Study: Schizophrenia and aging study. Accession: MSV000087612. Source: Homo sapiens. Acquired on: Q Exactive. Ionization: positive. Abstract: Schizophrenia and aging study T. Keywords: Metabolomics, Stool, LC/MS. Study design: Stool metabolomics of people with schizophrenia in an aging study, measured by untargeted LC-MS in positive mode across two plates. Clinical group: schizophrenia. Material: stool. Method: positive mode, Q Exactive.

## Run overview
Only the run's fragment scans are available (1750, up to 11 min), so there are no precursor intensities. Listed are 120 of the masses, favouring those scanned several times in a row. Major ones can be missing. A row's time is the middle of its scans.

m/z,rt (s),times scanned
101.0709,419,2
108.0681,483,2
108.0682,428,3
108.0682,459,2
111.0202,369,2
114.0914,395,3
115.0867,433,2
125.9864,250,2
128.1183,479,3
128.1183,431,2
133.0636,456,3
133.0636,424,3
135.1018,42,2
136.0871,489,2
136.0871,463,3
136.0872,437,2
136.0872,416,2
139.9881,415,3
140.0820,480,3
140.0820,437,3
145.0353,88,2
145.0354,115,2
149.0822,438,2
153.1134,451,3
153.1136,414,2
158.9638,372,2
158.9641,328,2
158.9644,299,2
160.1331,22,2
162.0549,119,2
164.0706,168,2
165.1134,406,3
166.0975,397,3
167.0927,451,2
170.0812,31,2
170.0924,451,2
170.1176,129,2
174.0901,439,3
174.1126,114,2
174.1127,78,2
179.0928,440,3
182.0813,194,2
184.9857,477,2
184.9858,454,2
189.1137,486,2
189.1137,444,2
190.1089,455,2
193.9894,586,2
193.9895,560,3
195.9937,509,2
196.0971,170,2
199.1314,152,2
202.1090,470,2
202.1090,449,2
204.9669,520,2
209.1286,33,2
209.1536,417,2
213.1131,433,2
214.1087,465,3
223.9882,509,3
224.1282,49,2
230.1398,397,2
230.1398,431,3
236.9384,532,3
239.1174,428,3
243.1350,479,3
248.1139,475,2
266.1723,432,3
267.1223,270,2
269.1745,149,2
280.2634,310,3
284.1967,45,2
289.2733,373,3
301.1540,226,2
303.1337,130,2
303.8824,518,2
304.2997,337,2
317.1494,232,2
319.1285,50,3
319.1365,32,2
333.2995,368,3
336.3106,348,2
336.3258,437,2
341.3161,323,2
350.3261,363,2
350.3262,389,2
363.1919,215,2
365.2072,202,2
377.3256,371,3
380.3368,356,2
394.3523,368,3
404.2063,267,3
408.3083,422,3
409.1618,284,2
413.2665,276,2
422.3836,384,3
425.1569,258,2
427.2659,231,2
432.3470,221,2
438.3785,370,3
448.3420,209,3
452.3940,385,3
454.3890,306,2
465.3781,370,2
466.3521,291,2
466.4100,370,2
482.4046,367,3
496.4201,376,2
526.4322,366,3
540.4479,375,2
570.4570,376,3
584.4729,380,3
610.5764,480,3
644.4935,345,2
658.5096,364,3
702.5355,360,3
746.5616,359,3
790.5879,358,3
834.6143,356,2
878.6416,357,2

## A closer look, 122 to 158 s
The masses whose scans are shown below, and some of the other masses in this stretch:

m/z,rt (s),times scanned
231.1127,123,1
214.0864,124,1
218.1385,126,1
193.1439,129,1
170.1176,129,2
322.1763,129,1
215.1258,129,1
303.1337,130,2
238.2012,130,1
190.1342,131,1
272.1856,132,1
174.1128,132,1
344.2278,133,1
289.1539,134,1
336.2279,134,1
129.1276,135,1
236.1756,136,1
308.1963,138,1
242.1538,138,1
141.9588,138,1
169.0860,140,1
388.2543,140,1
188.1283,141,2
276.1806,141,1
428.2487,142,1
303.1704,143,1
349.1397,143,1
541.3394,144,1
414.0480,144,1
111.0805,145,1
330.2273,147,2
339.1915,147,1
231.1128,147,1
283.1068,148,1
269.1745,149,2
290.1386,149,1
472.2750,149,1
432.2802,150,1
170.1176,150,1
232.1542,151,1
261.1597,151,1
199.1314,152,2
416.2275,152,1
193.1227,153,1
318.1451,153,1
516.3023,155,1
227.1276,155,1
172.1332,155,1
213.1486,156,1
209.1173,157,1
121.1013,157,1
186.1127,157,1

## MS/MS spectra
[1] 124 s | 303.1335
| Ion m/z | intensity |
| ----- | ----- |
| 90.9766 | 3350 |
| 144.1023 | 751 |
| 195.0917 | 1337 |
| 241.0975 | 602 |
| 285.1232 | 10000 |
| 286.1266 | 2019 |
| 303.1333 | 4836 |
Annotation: Likely formula C16H18N2O4 ([M+H]+, ion C16H19N2O4+). This scan alone may not settle the call. Confidence 0.78.
Candidates for C16H18N2O4 [M+H]+, with the chance of each:
CC(=O)CCC(=O)NC(Cc1c[nH]c2ccccc12)C(=O)O (in silico): 0.11
3-(1H-indol-3-yl)-2-(5-oxopentanoylamino)propanoic acid, O=CCCCC(=O)NC(Cc1c[nH]c2ccccc12)C(=O)O: 0.03
not listed: 0.86
Annotated peaks:
144.1023 C7H14NO2+
195.0917 C13H11N2+
241.0975 C14H13N2O2+ loss of C2H6O2
285.1232 C16H17N2O3+ loss of H2O
303.1333 precursor

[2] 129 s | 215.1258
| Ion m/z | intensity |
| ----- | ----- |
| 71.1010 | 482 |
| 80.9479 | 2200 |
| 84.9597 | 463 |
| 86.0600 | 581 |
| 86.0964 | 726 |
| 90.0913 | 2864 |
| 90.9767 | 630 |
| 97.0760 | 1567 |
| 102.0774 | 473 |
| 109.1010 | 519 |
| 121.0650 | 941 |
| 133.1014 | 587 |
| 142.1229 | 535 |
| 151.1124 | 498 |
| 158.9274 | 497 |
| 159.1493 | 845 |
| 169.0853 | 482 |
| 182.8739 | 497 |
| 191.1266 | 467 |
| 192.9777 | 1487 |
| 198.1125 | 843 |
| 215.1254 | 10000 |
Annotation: Precursor loses C2H6O to 169.0853. Small ions: 142.1229 C8H16NO+, 109.1010 C8H13+, 97.0760 C5H9N2+, 90.0913 C4H12NO+, 86.0964 C5H12N+. Commonly read as 86.0964 (leucine or isoleucine immonium), though other structures fit. Formula: undetermined. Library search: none.

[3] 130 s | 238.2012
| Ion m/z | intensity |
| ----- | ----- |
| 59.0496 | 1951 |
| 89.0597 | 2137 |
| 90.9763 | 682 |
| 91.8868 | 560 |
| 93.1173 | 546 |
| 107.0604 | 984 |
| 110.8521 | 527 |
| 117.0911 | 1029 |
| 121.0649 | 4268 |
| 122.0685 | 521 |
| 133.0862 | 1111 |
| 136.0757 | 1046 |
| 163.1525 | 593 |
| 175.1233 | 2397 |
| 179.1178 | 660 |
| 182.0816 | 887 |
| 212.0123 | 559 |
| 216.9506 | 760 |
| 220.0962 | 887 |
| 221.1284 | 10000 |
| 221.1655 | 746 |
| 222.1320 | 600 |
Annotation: Ion formula probably C11H28NO4+. This spectrum alone may not be enough to confirm it. Some main peaks are unassigned, so the spectrum may be mixed.

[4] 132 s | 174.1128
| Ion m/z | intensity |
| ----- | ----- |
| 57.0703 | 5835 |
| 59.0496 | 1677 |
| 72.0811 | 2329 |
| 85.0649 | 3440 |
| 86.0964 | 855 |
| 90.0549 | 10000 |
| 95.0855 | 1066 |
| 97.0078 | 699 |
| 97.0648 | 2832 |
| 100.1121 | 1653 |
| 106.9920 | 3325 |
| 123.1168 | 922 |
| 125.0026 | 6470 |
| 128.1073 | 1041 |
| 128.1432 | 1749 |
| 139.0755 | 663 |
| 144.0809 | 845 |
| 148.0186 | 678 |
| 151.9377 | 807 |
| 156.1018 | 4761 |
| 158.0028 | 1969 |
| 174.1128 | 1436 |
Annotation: Likely formula C8H15NO3 ([M+H]+, ion C8H16NO3+). Confidence 0.93. Class: Carboxylic acids and derivatives.
Candidates for C8H15NO3 [M+H]+, with the chance of each:
isovalerylalanine, CC(C)CC(=O)NC(C)C(=O)O: 0.12
2-(pentanoylamino)propanoic acid, CCCCC(=O)NC(C)C(=O)O (in silico): 0.03
not listed: 0.85
Annotated peaks:
57.0703 C4H9+
59.0496 C3H7O+
72.0811 C4H10N+
85.0649 C5H9O+ loss of C3H7NO2
86.0964 C5H12N+ loss of C3H4O3
90.0549 C3H8NO2+ loss of C5H8O
95.0855 C7H11+ loss of CH5NO3
97.0648 C6H9O+ loss of C2H7NO2
100.1121 C6H14N+ loss of C2H2O3
128.1073 C7H14NO+ loss of CH2O2
139.0755 C8H11O2+ loss of H2O + NH3
156.1018 C8H14NO2+ loss of H2O
174.1128 precursor

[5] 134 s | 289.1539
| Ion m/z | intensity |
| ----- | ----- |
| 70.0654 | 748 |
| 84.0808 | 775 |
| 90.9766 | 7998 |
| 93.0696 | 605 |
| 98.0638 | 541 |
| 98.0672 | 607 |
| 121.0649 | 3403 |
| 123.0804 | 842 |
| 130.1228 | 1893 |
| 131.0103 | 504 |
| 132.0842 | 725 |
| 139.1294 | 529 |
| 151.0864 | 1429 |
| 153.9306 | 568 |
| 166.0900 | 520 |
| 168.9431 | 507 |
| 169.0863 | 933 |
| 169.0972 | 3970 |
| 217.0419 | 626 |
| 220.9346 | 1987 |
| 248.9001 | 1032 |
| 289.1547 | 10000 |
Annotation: Small ions: 169.0972 C8H13N2O2+, 169.0863 C9H13O3+, 151.0864 C8H11N2O+, 130.1228 C7H16NO+, 123.0804 C8H11O+, 121.0649 C8H9O+, 93.0696 C7H9+, 84.0808 C5H10N+, 70.0654 C4H8N+. Formula: undetermined. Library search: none.

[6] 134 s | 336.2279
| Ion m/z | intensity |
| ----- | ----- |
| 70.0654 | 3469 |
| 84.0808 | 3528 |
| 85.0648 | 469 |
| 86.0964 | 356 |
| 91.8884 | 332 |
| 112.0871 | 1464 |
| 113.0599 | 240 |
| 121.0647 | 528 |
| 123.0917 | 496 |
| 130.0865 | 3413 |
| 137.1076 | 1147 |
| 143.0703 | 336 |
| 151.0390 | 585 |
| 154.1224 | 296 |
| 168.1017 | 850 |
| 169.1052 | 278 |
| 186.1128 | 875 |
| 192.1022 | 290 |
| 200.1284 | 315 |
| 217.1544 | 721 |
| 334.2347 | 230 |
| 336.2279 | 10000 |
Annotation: Ion formula probably C18H30N3O3+. This scan alone may not settle the call. Confidence 0.69.
Annotated peaks:
70.0654 C4H8N+
84.0808 C5H10N+
85.0648 C5H9O+
86.0964 C5H12N+
112.0871 C5H10N3+
113.0599 C6H9O2+
121.0647 C8H9O+
123.0917 C7H11N2+
130.0865 C6H12NO2+
137.1076 C8H13N2+
143.0703 C7H11O3+
151.0390 C8H7O3+
154.1224 C9H16NO+
168.1017 C9H14NO2+
186.1128 C9H16NO3+
192.1022 C11H14NO2+
200.1284 C10H18NO3+
217.1544 C10H21N2O3+
336.2279 precursor

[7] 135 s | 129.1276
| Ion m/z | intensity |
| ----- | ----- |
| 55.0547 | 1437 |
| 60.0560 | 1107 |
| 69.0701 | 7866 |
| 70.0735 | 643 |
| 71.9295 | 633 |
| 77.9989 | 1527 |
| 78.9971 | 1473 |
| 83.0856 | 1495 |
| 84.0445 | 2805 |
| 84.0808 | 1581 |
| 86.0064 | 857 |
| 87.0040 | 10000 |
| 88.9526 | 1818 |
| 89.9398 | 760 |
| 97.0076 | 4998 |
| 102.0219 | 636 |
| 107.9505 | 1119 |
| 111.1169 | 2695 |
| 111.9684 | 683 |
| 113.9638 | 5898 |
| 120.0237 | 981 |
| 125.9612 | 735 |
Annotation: Precursor loses H2O to 111.1169, C2H6O to 83.0856. Small ions: 111.1169 C8H15+, 84.0808 C5H10N+, 83.0856 C6H11+, 69.0701 C5H9+, 55.0547 C4H7+. Commonly read as 84.0808 (lysine or pipecolate immonium), though other structures fit. Formula: undetermined. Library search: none.

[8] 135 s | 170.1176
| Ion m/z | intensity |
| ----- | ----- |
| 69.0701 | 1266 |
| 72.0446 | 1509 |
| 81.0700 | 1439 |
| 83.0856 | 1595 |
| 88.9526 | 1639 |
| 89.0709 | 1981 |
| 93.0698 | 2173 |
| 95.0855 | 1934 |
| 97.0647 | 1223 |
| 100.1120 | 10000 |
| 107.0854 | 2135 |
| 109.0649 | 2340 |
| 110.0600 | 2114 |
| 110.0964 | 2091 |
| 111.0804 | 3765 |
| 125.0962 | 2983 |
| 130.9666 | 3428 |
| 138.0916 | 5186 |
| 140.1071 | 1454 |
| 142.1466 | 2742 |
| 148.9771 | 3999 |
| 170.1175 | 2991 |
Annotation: Ion formula C9H16NO2+; adduct and structure open. Confidence 1.00.
Annotated peaks:
69.0701 C5H9+
72.0446 C3H6NO+ loss of C6H10O
81.0700 C6H9+ loss of C3H7NO2
83.0856 C6H11+ loss of C3H5NO2
93.0698 C7H9+ loss of C2H7NO2
95.0855 C7H11+ loss of C2H5NO2
97.0647 C6H9O+ loss of C3H7NO
100.1120 C6H14N+ loss of C3H2O2
107.0854 C8H11+ loss of CH5NO2
109.0649 C7H9O+ loss of C2H7NO
110.0600 C6H8NO+ loss of C3H8O
110.0964 C7H12N+ loss of C2H4O2
111.0804 C7H11O+ loss of C2H5NO
125.0962 C8H13O+ loss of CH3NO
138.0916 C8H12NO+ loss of CH4O
140.1071 C8H14NO+ loss of CH2O
170.1175 precursor

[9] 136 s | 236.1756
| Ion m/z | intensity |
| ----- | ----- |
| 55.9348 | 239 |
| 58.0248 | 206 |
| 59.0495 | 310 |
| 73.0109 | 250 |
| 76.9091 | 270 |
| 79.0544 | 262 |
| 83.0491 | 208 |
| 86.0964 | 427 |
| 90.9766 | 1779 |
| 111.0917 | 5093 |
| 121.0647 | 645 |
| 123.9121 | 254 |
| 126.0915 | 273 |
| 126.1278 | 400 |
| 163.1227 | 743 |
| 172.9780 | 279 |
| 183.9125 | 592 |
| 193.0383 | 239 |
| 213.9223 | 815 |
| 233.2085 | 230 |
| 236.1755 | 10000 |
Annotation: Ion formula C13H22N3O+; adduct and structure open. This scan alone may not settle the call. Confidence 0.97.
Annotated peaks:
59.0495 C3H7O+
79.0544 C6H7+
83.0491 C5H7O+
86.0964 C5H12N+
111.0917 C6H11N2+
121.0647 C8H9O+
126.0915 C7H12NO+
126.1278 C8H16N+
163.1227 C10H15N2+ loss of C3H7NO
236.1755 precursor

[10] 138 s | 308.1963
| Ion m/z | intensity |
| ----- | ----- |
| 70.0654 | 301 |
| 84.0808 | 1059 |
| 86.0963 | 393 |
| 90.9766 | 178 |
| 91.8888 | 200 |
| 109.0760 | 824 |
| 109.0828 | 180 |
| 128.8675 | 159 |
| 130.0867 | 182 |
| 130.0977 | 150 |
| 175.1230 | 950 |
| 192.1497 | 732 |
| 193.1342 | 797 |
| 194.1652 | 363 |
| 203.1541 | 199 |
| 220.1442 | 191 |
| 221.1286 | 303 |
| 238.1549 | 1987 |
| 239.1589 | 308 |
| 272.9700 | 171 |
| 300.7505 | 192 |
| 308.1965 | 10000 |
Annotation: Small ions: 130.0977 C5H12N3O+, 130.0867 C6H12NO2+, 109.0760 C6H9N2+, 86.0963 C5H12N+, 84.0808 C5H10N+, 70.0654 C4H8N+. Commonly read as 86.0963 (leucine or isoleucine immonium), 84.0808 (lysine or pipecolate immonium), 70.0654 (proline immonium), though other structures fit. Ranked ion formulas (unconfirmed): C16H26N3O3+ 0.35. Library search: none.

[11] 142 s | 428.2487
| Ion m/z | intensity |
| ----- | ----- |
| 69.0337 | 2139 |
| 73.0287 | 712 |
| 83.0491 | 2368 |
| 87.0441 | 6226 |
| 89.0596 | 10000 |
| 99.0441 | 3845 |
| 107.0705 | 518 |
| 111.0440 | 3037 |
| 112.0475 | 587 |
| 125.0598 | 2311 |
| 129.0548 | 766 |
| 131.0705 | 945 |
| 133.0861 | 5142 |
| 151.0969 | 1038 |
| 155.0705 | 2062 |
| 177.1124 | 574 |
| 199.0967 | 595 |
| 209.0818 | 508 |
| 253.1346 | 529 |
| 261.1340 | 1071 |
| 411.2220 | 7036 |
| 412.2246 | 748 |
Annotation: Likely formula C18H34O10 ([M+NH4]+, ion C18H38NO10+). Confidence 0.96.
Annotated peaks:
69.0337 C4H5O+
73.0287 C3H5O2+
83.0491 C5H7O+
87.0441 C4H7O2+
89.0596 C4H9O2+
99.0441 C5H7O2+
107.0705 C4H11O3+
111.0440 C6H7O2+
125.0598 C7H9O2+
129.0548 C6H9O3+
131.0705 C6H11O3+
133.0861 C6H13O3+
151.0969 C6H15O4+
155.0705 C8H11O3+
177.1124 C8H17O4+
199.0967 C10H15O4+
209.0818 C11H13O4+
411.2220 C18H35O10+ loss of NH3

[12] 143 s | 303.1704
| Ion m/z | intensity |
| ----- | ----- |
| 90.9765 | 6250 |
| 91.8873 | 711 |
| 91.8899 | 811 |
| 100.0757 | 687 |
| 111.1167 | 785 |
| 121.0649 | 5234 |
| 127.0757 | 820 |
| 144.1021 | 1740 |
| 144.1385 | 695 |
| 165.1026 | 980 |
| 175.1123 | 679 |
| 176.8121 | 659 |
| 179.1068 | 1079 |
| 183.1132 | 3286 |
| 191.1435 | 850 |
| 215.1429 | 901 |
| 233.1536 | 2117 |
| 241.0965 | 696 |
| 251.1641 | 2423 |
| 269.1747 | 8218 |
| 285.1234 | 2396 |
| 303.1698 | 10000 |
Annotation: Small ions: 165.1026 C9H13N2O+, 144.1385 C8H18NO+, 144.1021 C7H14NO2+, 127.0757 C7H11O2+, 121.0649 C8H9O+, 111.1167 C8H15+, 100.0757 C5H10NO+. Formula: undetermined. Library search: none.

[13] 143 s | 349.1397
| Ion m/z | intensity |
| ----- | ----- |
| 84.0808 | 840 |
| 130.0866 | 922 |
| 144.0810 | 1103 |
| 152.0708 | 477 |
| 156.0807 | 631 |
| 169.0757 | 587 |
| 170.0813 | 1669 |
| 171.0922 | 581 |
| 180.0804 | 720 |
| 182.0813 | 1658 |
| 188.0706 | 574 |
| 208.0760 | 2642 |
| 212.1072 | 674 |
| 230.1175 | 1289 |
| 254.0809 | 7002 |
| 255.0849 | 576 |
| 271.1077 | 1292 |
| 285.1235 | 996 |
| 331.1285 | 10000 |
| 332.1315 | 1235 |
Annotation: Precursor loses H2O to 331.1285. Ranked ion formulas (unconfirmed): C17H21N2O6+ 0.76. If right, neutral C17H20N2O6, [M+H]+. If C17H21N2O6+: fragment formulas: 331.1285 C17H19N2O5+, 285.1235 C16H17N2O3+, 271.1077 C15H15N2O3+, 254.0809 C15H12NO3+, 230.1175 C14H16NO2+, 212.1072 C14H14NO+, 208.0760 C14H10NO+, 188.0706 C11H10NO2+, 182.0813 C9H12NO3+, 180.0804 C13H10N+, 171.0922 C11H11N2+, 170.0813 C8H12NO3+, 169.0757 C11H9N2+, 156.0807 C11H10N+, 152.0708 C8H10NO2+, 144.0810 C10H10N+, 130.0866 C6H12NO2+, 84.0808 C5H10N+. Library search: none.

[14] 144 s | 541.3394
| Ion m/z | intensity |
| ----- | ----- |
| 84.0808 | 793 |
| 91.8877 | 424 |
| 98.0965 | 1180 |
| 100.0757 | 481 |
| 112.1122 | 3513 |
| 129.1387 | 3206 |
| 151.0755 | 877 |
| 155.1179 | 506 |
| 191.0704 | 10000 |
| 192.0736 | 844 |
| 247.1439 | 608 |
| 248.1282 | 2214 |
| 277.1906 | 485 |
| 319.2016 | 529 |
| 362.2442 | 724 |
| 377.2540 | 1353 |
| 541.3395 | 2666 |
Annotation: Likely formula C30H44N4O5 ([M+H]+, ion C30H45N4O5+). Confidence 0.90.
Annotated peaks:
84.0808 C5H10N+
98.0965 C6H12N+
100.0757 C5H10NO+
112.1122 C7H14N+
129.1387 C7H17N2+
151.0755 C9H11O2+
155.1179 C8H15N2O+
191.0704 C11H11O3+
247.1439 C14H19N2O2+
248.1282 C14H18NO3+
277.1906 C16H25N2O2+
319.2016 C18H27N2O3+
362.2442 C20H32N3O3+
377.2540 C20H33N4O3+
541.3395 precursor

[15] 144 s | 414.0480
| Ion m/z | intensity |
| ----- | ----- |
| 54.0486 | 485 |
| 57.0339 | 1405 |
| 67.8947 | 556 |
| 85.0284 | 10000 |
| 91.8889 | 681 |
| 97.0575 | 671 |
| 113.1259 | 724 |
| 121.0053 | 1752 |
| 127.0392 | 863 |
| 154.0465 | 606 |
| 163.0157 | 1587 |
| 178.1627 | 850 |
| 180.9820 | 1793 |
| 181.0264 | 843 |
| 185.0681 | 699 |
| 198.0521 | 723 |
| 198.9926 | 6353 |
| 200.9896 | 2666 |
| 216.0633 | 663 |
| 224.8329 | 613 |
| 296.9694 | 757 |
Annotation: [M+NH4]+ of C12H19Cl3O8: Sucralose, OCC1OC(OC2(CCl)OC(CCl)C(O)C2O)C(O)C(O)C1Cl, or an isomer much like it. Confidence 0.95. Class: Organooxygen compounds.
Candidates for C12H19Cl3O8 [M+NH4]+, with the chance of each:
Sucralose, OCC1OC(OC2(CCl)OC(CCl)C(O)C2O)C(O)C(O)C1Cl: 0.22
OCC1OC(CCl)(OC2OC(CCl)C(Cl)C(O)C2O)C(O)C1O: 0.21
OC1C(CCl)OC(OC2(CCl)OC(CCl)C(O)C2O)C(O)C1O: 0.18
OCC1(OC2OC(CCl)C(Cl)C(O)C2O)OC(CCl)C(O)C1O: 0.13
CC1(OC2OC(CO)C(Cl)C(O)C2O)OC(C(Cl)Cl)C(O)C1O: 0.09
not listed: 0.17
Annotated peaks:
57.0339 C3H5O+
85.0284 C4H5O2+
121.0053 C4H6ClO2+
127.0392 C6H7O3+
163.0157 C6H8ClO3+
180.9820 C6H7Cl2O2+
181.0264 C6H10ClO4+
198.0521 C6H13ClNO4+
198.9926 C6H9Cl2O3+
216.0633 C6H15ClNO5+
296.9694 C7H12Cl3O6+

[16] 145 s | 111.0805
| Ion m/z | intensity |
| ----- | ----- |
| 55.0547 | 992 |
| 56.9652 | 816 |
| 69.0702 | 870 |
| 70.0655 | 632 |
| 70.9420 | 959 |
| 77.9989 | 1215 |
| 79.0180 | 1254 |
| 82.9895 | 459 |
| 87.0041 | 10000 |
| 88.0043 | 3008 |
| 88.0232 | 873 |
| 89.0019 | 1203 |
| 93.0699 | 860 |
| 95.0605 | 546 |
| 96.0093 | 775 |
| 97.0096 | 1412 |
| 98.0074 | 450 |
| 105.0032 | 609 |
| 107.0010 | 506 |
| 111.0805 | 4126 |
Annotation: Ion formula C7H11O+; adduct and structure open. Possibly formed in the source. Some main peaks are unassigned, so the spectrum may be mixed.

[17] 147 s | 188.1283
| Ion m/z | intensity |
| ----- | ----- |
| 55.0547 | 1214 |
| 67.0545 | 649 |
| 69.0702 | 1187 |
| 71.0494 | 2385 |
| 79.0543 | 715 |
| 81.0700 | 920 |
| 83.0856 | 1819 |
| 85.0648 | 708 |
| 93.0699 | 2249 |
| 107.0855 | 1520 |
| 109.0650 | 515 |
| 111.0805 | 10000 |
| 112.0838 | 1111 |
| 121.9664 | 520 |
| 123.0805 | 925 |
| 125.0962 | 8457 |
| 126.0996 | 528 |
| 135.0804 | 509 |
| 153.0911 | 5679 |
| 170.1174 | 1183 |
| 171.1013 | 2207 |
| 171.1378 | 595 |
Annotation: Likely formula C9H14O3 ([M+NH4]+, ion C9H18NO3+). Confidence 0.92. Class: Lactones.
Candidates for C9H14O3 [M+NH4]+, with the chance of each:
5-acetyl-4,4,5-trimethyloxolan-2-one, CC(=O)C1(C)OC(=O)CC1(C)C: 0.06
7-acetyl-7-methyloxepan-2-one, CC(=O)C1(C)CCCCC(=O)O1: 0.04
not listed: 0.90
Annotated peaks:
55.0547 C4H7+
67.0545 C5H7+
69.0702 C5H9+
71.0494 C4H7O+
79.0543 C6H7+
81.0700 C6H9+
83.0856 C6H11+
85.0648 C5H9O+
93.0699 C7H9+
107.0855 C8H11+
109.0650 C7H9O+
111.0805 C7H11O+ loss of C2H7NO2
123.0805 C8H11O+
125.0962 C8H13O+ loss of CH5NO2
135.0804 C9H11O+ loss of 2 H2O + NH3
153.0911 C9H13O2+ loss of H2O + NH3
170.1174 C9H16NO2+ loss of H2O
171.1013 C9H15O3+ loss of NH3

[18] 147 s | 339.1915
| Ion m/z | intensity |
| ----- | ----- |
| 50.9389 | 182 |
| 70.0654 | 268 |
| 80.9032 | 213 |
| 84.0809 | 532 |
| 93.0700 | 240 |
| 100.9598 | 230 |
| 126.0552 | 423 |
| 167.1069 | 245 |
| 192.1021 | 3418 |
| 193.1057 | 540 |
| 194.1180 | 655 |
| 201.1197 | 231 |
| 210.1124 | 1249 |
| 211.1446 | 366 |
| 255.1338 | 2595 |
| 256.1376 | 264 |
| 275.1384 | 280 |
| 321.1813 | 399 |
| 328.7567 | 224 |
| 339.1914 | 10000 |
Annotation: Ion formula probably C17H27N2O5+. Confidence 0.51.
Annotated peaks:
70.0654 C4H8N+
84.0809 C5H10N+
93.0700 C7H9+
126.0552 C6H8NO2+
167.1069 C10H15O2+
192.1021 C11H14NO2+
194.1180 C11H16NO2+
210.1124 C11H16NO3+
211.1446 C11H19N2O2+
255.1338 C12H19N2O4+ loss of C5H8O
275.1384 C15H19N2O3+
321.1813 C17H25N2O4+ loss of H2O
339.1914 precursor

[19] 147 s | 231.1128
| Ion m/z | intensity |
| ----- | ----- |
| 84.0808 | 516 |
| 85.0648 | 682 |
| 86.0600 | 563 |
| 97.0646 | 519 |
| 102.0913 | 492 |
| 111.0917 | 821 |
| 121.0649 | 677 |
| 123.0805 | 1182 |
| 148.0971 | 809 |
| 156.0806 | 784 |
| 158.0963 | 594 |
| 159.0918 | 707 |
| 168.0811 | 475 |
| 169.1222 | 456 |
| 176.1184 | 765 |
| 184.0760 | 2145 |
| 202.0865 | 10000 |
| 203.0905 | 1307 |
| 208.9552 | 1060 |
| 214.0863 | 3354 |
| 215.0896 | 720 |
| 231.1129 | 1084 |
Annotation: Likely formula C13H14N2O2 ([M+H]+, ion C13H15N2O2+). Confidence 0.96.
Candidates for C13H14N2O2 [M+H]+, with the chance of each:
CC1(C(=O)O)NCCc2c1[nH]c1ccccc21: 0.21
2-{1H,2H,3H,4H,9H-pyrido[3,4-b]indol-1-yl}acetic acid, O=C(O)CC1NCCc2c1[nH]c1ccccc21: 0.14
CC1NCC(C(=O)O)c2c1[nH]c1ccccc21: 0.09
not listed: 0.56
Annotated peaks:
84.0808 C5H10N+
85.0648 C5H9O+
86.0600 C4H8NO+
97.0646 C6H9O+
111.0917 C6H11N2+
121.0649 C8H9O+
123.0805 C8H11O+
156.0806 C11H10N+ loss of C2H5NO2
158.0963 C11H12N+ loss of C2H3NO2
159.0918 C10H11N2+ loss of C3H4O2
168.0811 C12H10N+ loss of CH5NO2
184.0760 C12H10NO+ loss of CH5NO
202.0865 C12H12NO2+ loss of CH3N
214.0863 C13H12NO2+ loss of NH3
231.1129 precursor

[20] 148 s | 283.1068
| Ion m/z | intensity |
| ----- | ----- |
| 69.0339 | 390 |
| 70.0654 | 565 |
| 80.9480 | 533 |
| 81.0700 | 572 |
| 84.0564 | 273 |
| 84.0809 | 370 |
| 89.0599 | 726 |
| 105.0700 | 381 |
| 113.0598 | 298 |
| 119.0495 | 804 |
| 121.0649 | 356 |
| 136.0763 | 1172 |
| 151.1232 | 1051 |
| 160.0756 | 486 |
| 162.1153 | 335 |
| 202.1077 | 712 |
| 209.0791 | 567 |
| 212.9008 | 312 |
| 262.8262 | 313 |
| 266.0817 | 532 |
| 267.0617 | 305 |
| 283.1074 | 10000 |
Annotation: Ranked ion formulas (unconfirmed): C16H15N2O3+ 0.56. If right, neutral C16H14N2O3, [M+H]+. If C16H15N2O3+: fragment formulas: 266.0817 C16H12NO3+, 160.0756 C10H10NO+, 136.0763 C8H10NO+, 121.0649 C8H9O+, 119.0495 C8H7O+, 113.0598 C6H9O2+, 105.0700 C8H9+, 81.0700 C6H9+, 70.0654 C4H8N+, 69.0339 C4H5O+. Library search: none.

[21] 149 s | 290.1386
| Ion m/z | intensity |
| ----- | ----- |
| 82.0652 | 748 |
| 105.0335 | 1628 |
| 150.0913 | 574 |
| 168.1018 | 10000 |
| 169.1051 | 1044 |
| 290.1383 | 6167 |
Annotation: [M+H]+, C16H19NO4, CN1C2CCC1C(C(=O)O)C(OC(=O)c1ccccc1)C2, Benzoylecgonine [level 2] A positional isomer or stereoisomer could give the same spectrum. Compound class: Benzenoids / Benzene and substituted derivatives.
Annotated peaks:
82.0652 C5H8N+
105.0335 C7H5O+ benzoyl
150.0913 C9H12NO+
168.1018 C9H14NO2+ from *C1CC2CCC(C1C(=O)O)N2C
290.1383 precursor

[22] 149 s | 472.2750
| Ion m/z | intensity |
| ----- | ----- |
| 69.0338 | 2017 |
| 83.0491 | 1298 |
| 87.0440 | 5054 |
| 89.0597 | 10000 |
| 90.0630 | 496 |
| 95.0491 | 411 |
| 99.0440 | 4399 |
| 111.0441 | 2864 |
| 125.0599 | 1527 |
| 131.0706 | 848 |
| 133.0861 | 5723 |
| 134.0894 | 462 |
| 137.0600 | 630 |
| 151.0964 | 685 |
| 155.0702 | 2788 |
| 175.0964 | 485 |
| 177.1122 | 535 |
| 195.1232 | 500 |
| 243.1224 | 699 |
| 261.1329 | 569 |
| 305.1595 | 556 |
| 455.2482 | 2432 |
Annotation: Likely formula C20H38O11 ([M+NH4]+, ion C20H42NO11+). Confidence 0.97.
Candidates for C20H38O11 [M+NH4]+, with the chance of each:
OCCOCCOCCOCCOC1COC2C(OCCOCCOCCO)COC12 (in silico): 0.12
OCCOCCOCCOCCOC=COC=COCCOCCOCCOCCO (in silico): 0.03
not listed: 0.85
Annotated peaks:
69.0338 C4H5O+
83.0491 C5H7O+
87.0440 C4H7O2+
89.0597 C4H9O2+
95.0491 C6H7O+
99.0440 C5H7O2+
111.0441 C6H7O2+
125.0599 C7H9O2+
131.0706 C6H11O3+
133.0861 C6H13O3+
137.0600 C8H9O2+
151.0964 C6H15O4+
155.0702 C8H11O3+
175.0964 C8H15O4+
177.1122 C8H17O4+
195.1232 C8H19O5+
243.1224 C12H19O5+
455.2482 C20H39O11+ loss of NH3

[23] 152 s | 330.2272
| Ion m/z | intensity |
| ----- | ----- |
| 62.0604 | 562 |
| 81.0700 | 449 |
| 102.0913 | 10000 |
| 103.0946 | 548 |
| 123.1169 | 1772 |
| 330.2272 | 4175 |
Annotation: Likely formula C17H31NO5 ([M+H]+, ion C17H32NO5+). Confidence 0.90. Class: Fatty Acyls.
Candidates for C17H31NO5 [M+H]+, with the chance of each:
CCOC(=O)CCC(=O)OC1CC(C)(C)N(CCO)C(C)(C)C1 (in silico): 0.20
CCOC(=O)CCC(=O)OC(C)N1C(C)(C)CC(O)CC1(C)C: 0.03
not listed: 0.77
Annotated peaks:
62.0604 C2H8NO+
81.0700 C6H9+
102.0913 C5H12NO+
123.1169 C9H15+
330.2272 precursor

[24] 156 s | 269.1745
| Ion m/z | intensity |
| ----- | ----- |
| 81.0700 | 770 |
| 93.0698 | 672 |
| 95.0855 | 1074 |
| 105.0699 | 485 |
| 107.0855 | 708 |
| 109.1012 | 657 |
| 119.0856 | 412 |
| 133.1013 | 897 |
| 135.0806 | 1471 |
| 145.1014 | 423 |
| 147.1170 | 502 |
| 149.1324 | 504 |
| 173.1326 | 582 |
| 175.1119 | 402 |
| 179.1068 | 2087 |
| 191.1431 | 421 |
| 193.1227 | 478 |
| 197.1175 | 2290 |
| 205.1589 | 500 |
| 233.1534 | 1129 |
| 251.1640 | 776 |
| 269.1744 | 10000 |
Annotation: Ion formula C15H25O4+; adduct and structure open. Confidence 1.00.
Annotated peaks:
81.0700 C6H9+
93.0698 C7H9+
95.0855 C7H11+
105.0699 C8H9+
107.0855 C8H11+
109.1012 C8H13+
119.0856 C9H11+
133.1013 C10H13+
135.0806 C9H11O+
145.1014 C11H13+
147.1170 C11H15+
149.1324 C11H17+
173.1326 C13H17+
175.1119 C12H15O+
179.1068 C11H15O2+ loss of C4H10O2
191.1431 C13H19O+ loss of C2H6O3
193.1227 C12H17O2+ loss of C3H8O2
197.1175 C11H17O3+ loss of C4H8O
205.1589 C14H21O+ loss of CH2O2 + H2O
233.1534 C15H21O2+ loss of 2 H2O
251.1640 C15H23O3+ loss of H2O
269.1744 precursor

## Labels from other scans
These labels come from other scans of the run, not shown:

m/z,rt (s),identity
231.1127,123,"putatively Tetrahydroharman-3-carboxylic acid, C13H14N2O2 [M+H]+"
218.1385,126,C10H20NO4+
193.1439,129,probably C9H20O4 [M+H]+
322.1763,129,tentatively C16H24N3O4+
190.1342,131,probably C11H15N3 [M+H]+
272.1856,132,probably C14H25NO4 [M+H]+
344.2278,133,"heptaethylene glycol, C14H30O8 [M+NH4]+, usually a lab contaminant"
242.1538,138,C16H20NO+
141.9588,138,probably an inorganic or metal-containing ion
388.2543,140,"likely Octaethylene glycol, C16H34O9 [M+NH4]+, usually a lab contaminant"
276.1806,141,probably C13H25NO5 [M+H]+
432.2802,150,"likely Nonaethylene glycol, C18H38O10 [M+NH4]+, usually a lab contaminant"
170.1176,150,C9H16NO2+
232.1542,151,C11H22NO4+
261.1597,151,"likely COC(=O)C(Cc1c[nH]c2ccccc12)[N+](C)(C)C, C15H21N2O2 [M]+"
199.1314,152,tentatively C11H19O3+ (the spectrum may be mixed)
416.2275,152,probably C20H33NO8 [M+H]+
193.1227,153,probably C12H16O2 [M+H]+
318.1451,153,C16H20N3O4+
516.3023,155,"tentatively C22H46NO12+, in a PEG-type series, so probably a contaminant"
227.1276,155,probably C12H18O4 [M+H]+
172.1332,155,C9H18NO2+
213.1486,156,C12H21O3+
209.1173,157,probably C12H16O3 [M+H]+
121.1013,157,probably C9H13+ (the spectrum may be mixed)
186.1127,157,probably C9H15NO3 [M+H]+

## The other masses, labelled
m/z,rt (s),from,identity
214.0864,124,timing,probably [M+H-NH3]+ of the molecule that gives 231.1127 (putatively Tetrahydroharman-3-carboxylic acid)
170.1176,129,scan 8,C9H16NO2+
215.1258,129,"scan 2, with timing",probably [M+Na]+ of the molecule that gives 193.1439 (C9H20O4)
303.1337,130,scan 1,probably C16H18N2O4 [M+H]+
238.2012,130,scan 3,tentatively C11H28NO4+ (the spectrum may be mixed)
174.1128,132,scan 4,probably C8H15NO3 [M+H]+
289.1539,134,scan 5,unassigned
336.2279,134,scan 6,tentatively C18H30N3O3+
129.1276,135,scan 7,unassigned
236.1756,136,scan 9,probably C13H22N3O+
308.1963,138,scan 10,unassigned
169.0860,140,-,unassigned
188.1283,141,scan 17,probably C9H14O3 [M+NH4]+
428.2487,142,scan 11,"probably C18H34O10 [M+NH4]+, in a PEG-type series, so probably a contaminant"
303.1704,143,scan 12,unassigned
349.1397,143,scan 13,unassigned
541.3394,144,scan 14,probably C30H44N4O5 [M+H]+
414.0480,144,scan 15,"Sucralose or an isomer, C12H19Cl3O8 [M+NH4]+"
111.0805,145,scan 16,probably C7H11O+ (the spectrum may be mixed)
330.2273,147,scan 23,probably C17H31NO5 [M+H]+
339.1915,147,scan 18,tentatively C17H27N2O5+
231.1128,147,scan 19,probably C13H14N2O2 [M+H]+
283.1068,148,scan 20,unassigned
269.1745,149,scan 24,C15H25O4+
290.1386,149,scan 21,"putatively Benzoylecgonine, C16H19NO4 [M+H]+"
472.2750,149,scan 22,"probably C20H38O11 [M+NH4]+, in a PEG-type series, so probably a contaminant"

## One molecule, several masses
- At 123 s, 2 masses probably come from one molecule, putatively Tetrahydroharman-3-carboxylic acid (C13H14N2O2): 231.1127 [M+H]+ and 214.0864 [M+H-NH3]+.
- At 129 s, 2 masses probably come from one molecule, C9H20O4: 193.1439 [M+H]+ and 215.1258 [M+Na]+.